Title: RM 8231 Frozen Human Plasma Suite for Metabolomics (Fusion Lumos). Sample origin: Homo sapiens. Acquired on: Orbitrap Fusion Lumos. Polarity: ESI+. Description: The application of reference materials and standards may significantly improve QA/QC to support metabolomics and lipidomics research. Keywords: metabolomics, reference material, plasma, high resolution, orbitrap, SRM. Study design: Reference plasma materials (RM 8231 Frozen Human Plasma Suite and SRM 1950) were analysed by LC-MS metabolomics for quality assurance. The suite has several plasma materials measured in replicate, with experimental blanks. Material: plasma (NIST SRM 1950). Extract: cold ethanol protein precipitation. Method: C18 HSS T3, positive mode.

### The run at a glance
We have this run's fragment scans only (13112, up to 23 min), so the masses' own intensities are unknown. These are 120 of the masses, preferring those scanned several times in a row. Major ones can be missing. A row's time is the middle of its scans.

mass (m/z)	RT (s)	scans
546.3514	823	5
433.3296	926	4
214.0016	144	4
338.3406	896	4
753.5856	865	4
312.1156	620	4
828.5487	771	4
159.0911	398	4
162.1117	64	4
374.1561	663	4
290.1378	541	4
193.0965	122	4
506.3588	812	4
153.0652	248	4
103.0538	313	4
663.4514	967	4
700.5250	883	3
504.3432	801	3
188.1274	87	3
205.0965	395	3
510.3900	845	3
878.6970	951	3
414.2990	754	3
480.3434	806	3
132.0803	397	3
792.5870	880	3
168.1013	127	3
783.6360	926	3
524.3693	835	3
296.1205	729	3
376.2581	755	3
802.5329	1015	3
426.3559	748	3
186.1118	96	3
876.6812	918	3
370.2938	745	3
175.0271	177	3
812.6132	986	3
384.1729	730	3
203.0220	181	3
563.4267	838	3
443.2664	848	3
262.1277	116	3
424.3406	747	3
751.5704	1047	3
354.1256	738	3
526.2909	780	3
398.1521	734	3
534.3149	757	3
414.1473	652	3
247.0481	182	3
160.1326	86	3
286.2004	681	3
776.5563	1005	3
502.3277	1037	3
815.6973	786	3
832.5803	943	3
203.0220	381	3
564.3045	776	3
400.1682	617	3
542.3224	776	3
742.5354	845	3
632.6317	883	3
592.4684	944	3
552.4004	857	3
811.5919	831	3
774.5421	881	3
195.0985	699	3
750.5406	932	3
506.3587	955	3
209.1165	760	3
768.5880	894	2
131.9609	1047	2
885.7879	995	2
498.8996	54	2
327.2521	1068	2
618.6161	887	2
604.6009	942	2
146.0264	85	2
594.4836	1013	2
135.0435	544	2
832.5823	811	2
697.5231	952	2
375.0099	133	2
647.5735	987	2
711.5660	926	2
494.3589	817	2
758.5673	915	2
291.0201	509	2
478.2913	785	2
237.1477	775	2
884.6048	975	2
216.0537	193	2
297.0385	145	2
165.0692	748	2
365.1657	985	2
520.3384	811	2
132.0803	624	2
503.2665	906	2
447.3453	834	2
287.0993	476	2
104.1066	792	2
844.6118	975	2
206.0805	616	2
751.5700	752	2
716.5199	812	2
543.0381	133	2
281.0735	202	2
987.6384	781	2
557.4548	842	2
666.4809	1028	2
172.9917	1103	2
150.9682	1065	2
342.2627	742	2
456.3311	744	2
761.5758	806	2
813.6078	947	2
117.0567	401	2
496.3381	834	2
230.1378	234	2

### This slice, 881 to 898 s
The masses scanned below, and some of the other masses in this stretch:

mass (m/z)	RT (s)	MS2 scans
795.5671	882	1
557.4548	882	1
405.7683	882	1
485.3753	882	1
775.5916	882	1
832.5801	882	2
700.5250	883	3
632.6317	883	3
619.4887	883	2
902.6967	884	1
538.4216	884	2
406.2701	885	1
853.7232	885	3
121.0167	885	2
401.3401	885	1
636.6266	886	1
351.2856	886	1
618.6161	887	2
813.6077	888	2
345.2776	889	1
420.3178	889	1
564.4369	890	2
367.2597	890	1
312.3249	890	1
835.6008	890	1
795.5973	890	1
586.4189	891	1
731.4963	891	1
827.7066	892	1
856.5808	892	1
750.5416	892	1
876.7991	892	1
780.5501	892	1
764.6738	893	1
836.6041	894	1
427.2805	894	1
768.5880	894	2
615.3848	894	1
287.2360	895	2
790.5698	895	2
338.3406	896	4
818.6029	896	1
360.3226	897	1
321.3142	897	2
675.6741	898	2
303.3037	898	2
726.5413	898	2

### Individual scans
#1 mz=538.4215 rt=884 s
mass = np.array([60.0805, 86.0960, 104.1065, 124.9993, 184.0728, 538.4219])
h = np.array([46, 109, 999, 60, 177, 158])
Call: Ion C28H61NO6P+, likely [M+H]+ of C28H60NO6P; structure open. Estimated probability 0.88. Class: Glycerophospholipids.
Annotated peaks: m/z 538.4219 precursor; m/z 184.0728 C5H15NO4P+; m/z 124.9993 C2H6O4P+; m/z 104.1065 C5H14NO+; m/z 86.0960 C5H12N+; m/z 60.0805 C3H10N+

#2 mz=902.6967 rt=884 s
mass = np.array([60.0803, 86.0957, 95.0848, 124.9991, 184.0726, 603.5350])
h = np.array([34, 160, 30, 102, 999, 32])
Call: Ion C54H97NO7P+, likely [M+H]+ of C54H96NO7P; structure open. This scan alone may not settle the call. Estimated probability 0.80.
Annotated peaks: m/z 184.0726 C5H15NO4P+; m/z 124.9991 C2H6O4P+; m/z 86.0957 C5H12N+

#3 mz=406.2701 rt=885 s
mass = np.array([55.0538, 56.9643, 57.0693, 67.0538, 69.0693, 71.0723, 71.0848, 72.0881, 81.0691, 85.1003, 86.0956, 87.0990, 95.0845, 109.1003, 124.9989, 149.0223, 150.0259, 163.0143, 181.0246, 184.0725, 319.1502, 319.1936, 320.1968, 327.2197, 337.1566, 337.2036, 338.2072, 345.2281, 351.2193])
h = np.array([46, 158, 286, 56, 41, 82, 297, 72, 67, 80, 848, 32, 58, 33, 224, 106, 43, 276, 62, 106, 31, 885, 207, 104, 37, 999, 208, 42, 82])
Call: Best ion formula, uncertain: C20H41NO5P+.

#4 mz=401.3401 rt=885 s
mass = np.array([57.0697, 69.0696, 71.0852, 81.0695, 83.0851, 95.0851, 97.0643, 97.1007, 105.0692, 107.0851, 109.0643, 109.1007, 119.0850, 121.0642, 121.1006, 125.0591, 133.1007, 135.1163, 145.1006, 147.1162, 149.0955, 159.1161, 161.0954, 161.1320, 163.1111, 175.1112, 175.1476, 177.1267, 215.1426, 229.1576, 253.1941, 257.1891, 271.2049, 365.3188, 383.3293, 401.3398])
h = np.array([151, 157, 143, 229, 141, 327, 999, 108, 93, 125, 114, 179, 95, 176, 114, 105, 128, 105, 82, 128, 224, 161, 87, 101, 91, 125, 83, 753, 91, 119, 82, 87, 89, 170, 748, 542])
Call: [M+H]+ of C27H44O2; best candidate, uncertain: 7-alpha-hydroxy-4-cholesten-3-one, CC(C)CCCC(C)C1CCC2C3C(O)CC4=CC(=O)CCC4(C)C3CCC12C. Estimated probability 0.53. Class: Steroids and steroid derivatives.
Candidates for C27H44O2 [M+H]+, with the chance of each: 7-alpha-hydroxy-4-cholesten-3-one, CC(C)CCCC(C)C1CCC2C3C(O)CC4=CC(=O)CCC4(C)C3CCC12C (53%); CC(C)CCCC(C)C1CC(O)C2C3CC=C4CC(=O)CCC4(C)C3CCC12C (8%); CC(C)CCCC(C)C1CCC2C3CC(O)C4=CC(=O)CCC4(C)C3CCC12C (6%); CC(C)CCCC(C)C1CCC2C3CCC4=CC(=O)CCC4(C)C3C(O)CC12C (5%); CC(C)CCCC(C)C1CCC2C3CCC4=CC(=O)CC(O)C4(C)C3CCC12C (4%); none of these (24%)
Annotated peaks: m/z 401.3398 precursor; m/z 383.3293 C27H43O+; m/z 365.3188 C27H41+; m/z 257.1891 C18H25O+; m/z 229.1576 C16H21O+; m/z 177.1267 C12H17O+; m/z 175.1476 C13H19+; m/z 175.1112 C12H15O+; m/z 163.1111 C11H15O+; m/z 161.1320 C12H17+; m/z 161.0954 C11H13O+; m/z 159.1161 C12H15+; m/z 149.0955 C10H13O+; m/z 147.1162 C11H15+; m/z 145.1006 C11H13+; m/z 135.1163 C10H15+; m/z 133.1007 C10H13+; m/z 125.0591 C7H9O2+; m/z 121.1006 C9H13+; m/z 121.0642 C8H9O+; m/z 119.0850 C9H11+; m/z 109.1007 C8H13+; m/z 109.0643 C7H9O+; m/z 107.0851 C8H11+; m/z 105.0692 C8H9+; m/z 97.1007 C7H13+; m/z 97.0643 C6H9O+; m/z 95.0851 C7H11+; m/z 83.0851 C6H11+; m/z 81.0695 C6H9+; m/z 71.0852 C5H11+; m/z 69.0696 C5H9+; m/z 57.0697 C4H9+

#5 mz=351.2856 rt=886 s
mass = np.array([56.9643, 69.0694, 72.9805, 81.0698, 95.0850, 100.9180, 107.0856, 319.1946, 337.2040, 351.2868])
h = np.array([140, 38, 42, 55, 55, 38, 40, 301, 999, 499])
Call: By mass alone: 95.0850 C7H11+, 81.0698 C6H9+. Formula: undetermined. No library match.

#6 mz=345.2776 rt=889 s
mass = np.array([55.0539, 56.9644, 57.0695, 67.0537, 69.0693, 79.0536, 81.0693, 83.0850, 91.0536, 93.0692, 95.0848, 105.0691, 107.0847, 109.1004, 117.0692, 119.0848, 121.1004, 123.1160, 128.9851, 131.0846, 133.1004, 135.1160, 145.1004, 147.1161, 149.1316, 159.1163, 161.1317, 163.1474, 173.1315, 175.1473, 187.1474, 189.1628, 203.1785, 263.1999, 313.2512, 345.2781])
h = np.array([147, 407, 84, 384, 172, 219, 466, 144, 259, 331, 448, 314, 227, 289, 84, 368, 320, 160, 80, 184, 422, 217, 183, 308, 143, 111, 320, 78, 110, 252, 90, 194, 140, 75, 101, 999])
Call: Tentatively the lipid FA 22:4;O methyl ester (C23H38O3, [M+H-H2O]+). Estimated probability 0.58.
Annotated peaks: m/z 345.2781 precursor; m/z 313.2512 C22H33O+; m/z 203.1785 C15H23+; m/z 189.1628 C14H21+; m/z 187.1474 C14H19+; m/z 175.1473 C13H19+; m/z 173.1315 C13H17+; m/z 163.1474 C12H19+; m/z 161.1317 C12H17+; m/z 159.1163 C12H15+; m/z 149.1316 C11H17+; m/z 147.1161 C11H15+; m/z 145.1004 C11H13+; m/z 135.1160 C10H15+; m/z 133.1004 C10H13+; m/z 131.0846 C10H11+; m/z 123.1160 C9H15+; m/z 121.1004 C9H13+; m/z 119.0848 C9H11+; m/z 117.0692 C9H9+; m/z 109.1004 C8H13+; m/z 107.0847 C8H11+; m/z 105.0691 C8H9+; m/z 95.0848 C7H11+; m/z 93.0692 C7H9+; m/z 91.0536 C7H7+; m/z 83.0850 C6H11+; m/z 81.0693 C6H9+; m/z 79.0536 C6H7+; m/z 69.0693 C5H9+; m/z 67.0537 C5H7+; m/z 57.0695 C4H9+; m/z 55.0539 C4H7+

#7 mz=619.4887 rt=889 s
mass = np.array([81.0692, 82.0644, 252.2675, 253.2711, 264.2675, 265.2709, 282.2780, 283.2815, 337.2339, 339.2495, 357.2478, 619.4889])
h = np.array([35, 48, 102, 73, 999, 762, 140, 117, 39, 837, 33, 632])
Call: Best ion formula, uncertain: C36H68NaO6+. This scan alone may not settle the call. Much of the strong signal is not assigned to this ion.

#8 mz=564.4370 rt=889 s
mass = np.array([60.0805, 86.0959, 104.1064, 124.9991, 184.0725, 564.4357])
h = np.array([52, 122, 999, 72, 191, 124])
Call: Ion C30H63NO6P+, likely [M+H]+ of C30H62NO6P; structure open. Estimated probability 0.94. Class: Glycerophospholipids.
Annotated peaks: m/z 564.4357 precursor; m/z 184.0725 C5H15NO4P+; m/z 124.9991 C2H6O4P+; m/z 104.1064 C5H14NO+; m/z 86.0959 C5H12N+; m/z 60.0805 C3H10N+

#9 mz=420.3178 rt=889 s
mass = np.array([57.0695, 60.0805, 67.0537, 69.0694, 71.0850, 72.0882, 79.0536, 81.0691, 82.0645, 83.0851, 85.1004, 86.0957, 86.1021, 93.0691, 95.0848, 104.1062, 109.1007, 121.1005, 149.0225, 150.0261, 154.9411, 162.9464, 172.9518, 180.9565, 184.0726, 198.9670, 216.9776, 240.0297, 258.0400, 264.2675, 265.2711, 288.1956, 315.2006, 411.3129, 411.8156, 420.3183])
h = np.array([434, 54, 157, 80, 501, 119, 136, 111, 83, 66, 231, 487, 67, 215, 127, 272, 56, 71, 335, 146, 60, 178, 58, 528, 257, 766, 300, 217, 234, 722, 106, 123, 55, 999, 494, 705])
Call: By mass alone: 121.1005 C9H13+, 109.1007 C8H13+, 104.1062 C5H14NO+, 95.0848 C7H11+, 93.0691 C7H9+, 86.0957 C5H12N+, 85.1004 C6H13+, 83.0851 C6H11+, 82.0645 C5H8N+, 81.0691 C6H9+, 79.0536 C6H7+, 71.0850 C5H11+, 69.0694 C5H9+, 67.0537 C5H7+, 60.0805 C3H10N+, 57.0695 C4H9+. Formula: undetermined. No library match.

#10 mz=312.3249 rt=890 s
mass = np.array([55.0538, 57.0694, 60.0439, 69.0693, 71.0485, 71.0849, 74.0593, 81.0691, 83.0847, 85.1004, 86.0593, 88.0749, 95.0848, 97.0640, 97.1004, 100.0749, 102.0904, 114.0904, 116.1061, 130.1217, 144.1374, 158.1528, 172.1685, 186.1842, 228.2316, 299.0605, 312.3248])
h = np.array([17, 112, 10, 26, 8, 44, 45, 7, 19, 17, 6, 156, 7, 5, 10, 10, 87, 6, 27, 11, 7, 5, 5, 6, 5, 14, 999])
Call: [M+H]+ of C20H41NO; a weak lead is Icosanamide, CCCCCCCCCCCCCCCCCCCC(N)=O or something close to it. Estimated probability 0.53. Class: Fatty Acyls.
Candidates for C20H41NO [M+H]+, with the chance of each: Icosanamide, CCCCCCCCCCCCCCCCCCCC(N)=O (35%); none of these (65%)
Annotated peaks: m/z 312.3248 precursor; m/z 144.1374 C8H18NO+; m/z 130.1217 C7H16NO+; m/z 116.1061 C6H14NO+; m/z 114.0904 C6H12NO+; m/z 102.0904 C5H12NO+; m/z 100.0749 C5H10NO+; m/z 97.1004 C7H13+; m/z 95.0848 C7H11+; m/z 88.0749 C4H10NO+; m/z 86.0593 C4H8NO+; m/z 85.1004 C6H13+; m/z 83.0847 C6H11+; m/z 81.0691 C6H9+; m/z 74.0593 C3H8NO+; m/z 71.0849 C5H11+; m/z 71.0485 C4H7O+; m/z 69.0693 C5H9+; m/z 60.0439 C2H6NO+; m/z 57.0694 C4H9+; m/z 55.0538 C4H7+

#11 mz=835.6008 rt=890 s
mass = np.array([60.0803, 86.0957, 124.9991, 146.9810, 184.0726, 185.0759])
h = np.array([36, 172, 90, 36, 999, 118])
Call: Likely the lipid PC 40:6 (C48H84NO8P, [M+H]+). The selected precursor is its M+1 isotope peak. Estimated probability 0.86.

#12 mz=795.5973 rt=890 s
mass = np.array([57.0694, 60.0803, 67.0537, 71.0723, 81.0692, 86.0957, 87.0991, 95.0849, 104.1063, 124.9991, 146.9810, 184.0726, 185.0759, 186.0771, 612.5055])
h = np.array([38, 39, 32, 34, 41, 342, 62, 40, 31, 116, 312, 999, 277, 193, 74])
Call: Best ion formula, uncertain: C43H85N2NaO7P+. This ion alone may not settle the call. Estimated probability 0.73.
Annotated peaks: m/z 146.9810 C2H5NaO4P+; m/z 86.0957 C5H12N+; m/z 81.0692 C6H9+

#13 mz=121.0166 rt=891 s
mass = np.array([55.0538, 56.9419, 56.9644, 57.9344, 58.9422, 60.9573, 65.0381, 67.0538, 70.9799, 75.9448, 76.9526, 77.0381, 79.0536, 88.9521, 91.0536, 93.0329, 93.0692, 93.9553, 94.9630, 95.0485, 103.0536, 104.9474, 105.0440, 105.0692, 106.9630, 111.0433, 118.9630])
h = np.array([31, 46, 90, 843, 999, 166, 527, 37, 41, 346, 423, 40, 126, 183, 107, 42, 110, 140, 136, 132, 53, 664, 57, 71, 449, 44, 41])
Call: Likely inorganic or metal-containing ion. Estimated probability 0.80.

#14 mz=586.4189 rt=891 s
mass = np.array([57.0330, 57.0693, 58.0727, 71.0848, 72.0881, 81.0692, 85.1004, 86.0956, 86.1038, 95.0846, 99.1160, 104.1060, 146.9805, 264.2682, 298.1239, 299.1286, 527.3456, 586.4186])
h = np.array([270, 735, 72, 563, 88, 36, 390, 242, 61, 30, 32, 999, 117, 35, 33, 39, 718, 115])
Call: Elutes with scan 8, and the two masses fit one molecule, C30H62NO6P, as [M+H]+ there and [M+Na]+ here. Tentatively the lipid LPC O-22:1 (C30H62NO6P, [M+Na]+). This scan alone may not settle the call. Estimated probability 0.67.
Annotated peaks: m/z 586.4186 precursor; m/z 146.9805 C2H5NaO4P+; m/z 104.1060 C5H14NO+; m/z 86.0956 C5H12N+; m/z 85.1004 C6H13+; m/z 71.0848 C5H11+; m/z 57.0693 C4H9+; m/z 57.0330 C3H5O+

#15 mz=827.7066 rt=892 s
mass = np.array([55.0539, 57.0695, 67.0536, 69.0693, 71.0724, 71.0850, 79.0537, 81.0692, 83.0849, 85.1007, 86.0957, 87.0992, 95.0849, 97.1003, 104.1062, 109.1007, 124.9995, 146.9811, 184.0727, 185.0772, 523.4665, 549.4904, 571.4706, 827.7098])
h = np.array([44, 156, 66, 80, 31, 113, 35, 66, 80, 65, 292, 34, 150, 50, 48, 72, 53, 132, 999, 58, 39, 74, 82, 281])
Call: By mass alone: 109.1007 C8H13+, 95.0849 C7H11+, 86.0957 C5H12N+, 85.1007 C6H13+, 83.0849 C6H11+, 81.0692 C6H9+, 71.0850 C5H11+, 69.0693 C5H9+, 67.0536 C5H7+, 57.0695 C4H9+. Formula: undetermined. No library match.

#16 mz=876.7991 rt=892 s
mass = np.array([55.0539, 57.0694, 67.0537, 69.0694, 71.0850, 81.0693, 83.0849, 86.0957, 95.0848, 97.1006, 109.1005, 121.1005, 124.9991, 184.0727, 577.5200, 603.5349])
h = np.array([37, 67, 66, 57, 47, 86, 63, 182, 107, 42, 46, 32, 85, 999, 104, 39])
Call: By mass alone: 95.0848 C7H11+, 86.0957 C5H12N+, 83.0849 C6H11+, 81.0693 C6H9+, 69.0694 C5H9+, 67.0537 C5H7+, 57.0694 C4H9+. Formula: undetermined. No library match.

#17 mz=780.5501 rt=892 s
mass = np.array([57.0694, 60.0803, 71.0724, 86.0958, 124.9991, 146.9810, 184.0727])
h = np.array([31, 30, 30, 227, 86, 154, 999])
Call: Tentatively the lipid PC 36:5 (C44H78NO8P, [M+H]+). Estimated probability 0.68.
Annotated peaks: m/z 184.0727 C5H15NO4P+; m/z 124.9991 C2H6O4P+; m/z 86.0958 C5H12N+

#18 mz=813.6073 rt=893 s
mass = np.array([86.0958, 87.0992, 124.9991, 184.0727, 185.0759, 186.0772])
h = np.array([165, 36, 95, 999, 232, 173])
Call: Best ion formula, uncertain: C43H87N2NaO8P+. This ion alone may not settle the call. Estimated probability 0.75.
Annotated peaks: m/z 86.0958 C5H12N+

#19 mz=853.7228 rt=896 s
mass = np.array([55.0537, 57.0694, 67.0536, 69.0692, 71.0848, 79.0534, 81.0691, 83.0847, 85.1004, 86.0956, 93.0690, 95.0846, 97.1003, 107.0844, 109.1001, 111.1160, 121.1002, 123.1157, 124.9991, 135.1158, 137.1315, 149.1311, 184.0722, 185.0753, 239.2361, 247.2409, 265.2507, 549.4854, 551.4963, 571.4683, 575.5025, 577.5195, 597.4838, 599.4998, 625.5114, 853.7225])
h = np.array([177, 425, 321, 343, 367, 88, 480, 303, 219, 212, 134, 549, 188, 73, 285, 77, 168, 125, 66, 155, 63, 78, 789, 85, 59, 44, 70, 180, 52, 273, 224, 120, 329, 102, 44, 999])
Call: By mass alone: 149.1311 C11H17+, 137.1315 C10H17+, 135.1158 C10H15+, 123.1157 C9H15+, 121.1002 C9H13+, 111.1160 C8H15+, 109.1001 C8H13+, 107.0844 C8H11+, 97.1003 C7H13+, 95.0846 C7H11+, 93.0690 C7H9+, 86.0956 C5H12N+, 85.1004 C6H13+, 83.0847 C6H11+, 81.0691 C6H9+, 79.0534 C6H7+, 71.0848 C5H11+, 69.0692 C5H9+, 67.0536 C5H7+, 57.0694 C4H9+, 55.0537 C4H7+. Formula: undetermined. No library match.

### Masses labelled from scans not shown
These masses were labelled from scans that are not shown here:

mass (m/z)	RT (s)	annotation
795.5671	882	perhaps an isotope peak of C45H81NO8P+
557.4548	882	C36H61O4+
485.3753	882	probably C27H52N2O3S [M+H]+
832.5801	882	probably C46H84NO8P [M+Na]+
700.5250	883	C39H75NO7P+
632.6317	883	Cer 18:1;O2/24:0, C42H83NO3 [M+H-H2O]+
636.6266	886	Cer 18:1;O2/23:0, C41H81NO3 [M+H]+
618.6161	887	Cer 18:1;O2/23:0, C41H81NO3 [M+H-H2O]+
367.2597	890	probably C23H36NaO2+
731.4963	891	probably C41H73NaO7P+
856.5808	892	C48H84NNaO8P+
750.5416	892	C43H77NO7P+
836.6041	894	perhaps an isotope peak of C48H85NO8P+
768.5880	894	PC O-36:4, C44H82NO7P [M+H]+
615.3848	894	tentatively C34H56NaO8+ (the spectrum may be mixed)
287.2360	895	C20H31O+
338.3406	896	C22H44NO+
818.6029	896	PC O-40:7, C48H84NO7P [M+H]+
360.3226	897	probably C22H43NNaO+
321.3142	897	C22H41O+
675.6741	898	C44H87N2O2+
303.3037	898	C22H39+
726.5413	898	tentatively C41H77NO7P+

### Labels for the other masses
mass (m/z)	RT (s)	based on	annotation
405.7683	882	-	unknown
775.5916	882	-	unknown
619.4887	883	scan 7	tentatively C36H68NaO6+ (the spectrum may be mixed)
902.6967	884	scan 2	probably C54H96NO7P [M+H]+
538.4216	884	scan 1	probably C28H60NO6P [M+H]+
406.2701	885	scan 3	tentatively C20H41NO5P+
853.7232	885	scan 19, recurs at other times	unknown (perhaps background, or a peak's tail)
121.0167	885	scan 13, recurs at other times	probably an inorganic or metal-containing ion (perhaps background, or a peak's tail)
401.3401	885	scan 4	tentatively 7-alpha-hydroxy-4-cholesten-3-one, C27H44O2 [M+H]+
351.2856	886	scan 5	unknown
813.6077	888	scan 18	tentatively C43H87N2NaO8P+
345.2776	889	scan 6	tentatively FA 22:4;O methyl ester, C23H38O3 [M+H-H2O]+
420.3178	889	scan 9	unknown
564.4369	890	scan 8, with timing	probably [M+H]+ of the molecule that gives 586.4189 (tentatively LPC O-22:1)
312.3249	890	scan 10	tentatively Icosanamide or an isomer, C20H41NO [M+H]+
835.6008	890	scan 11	perhaps an isotope peak of C48H85NO8P+
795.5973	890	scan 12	tentatively C43H85N2NaO7P+
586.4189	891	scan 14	tentatively LPC O-22:1, C30H62NO6P [M+Na]+
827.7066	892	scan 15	unknown
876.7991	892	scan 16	unknown
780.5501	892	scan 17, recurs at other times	tentatively PC 36:5, C44H78NO8P [M+H]+ (perhaps background, or a peak's tail)
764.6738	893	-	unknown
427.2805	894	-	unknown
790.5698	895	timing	probably [M+Na]+ of the molecule that gives 768.5880 (PC O-36:4)

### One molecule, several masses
- At 891 s, 2 masses probably come from one molecule, tentatively LPC O-22:1 (C30H62NO6P): 586.4189 [M+Na]+ and 564.4369 [M+H]+.
- At 894 s, 2 masses probably come from one molecule, PC O-36:4 (C44H82NO7P): 768.5880 [M+H]+ and 790.5698 [M+Na]+.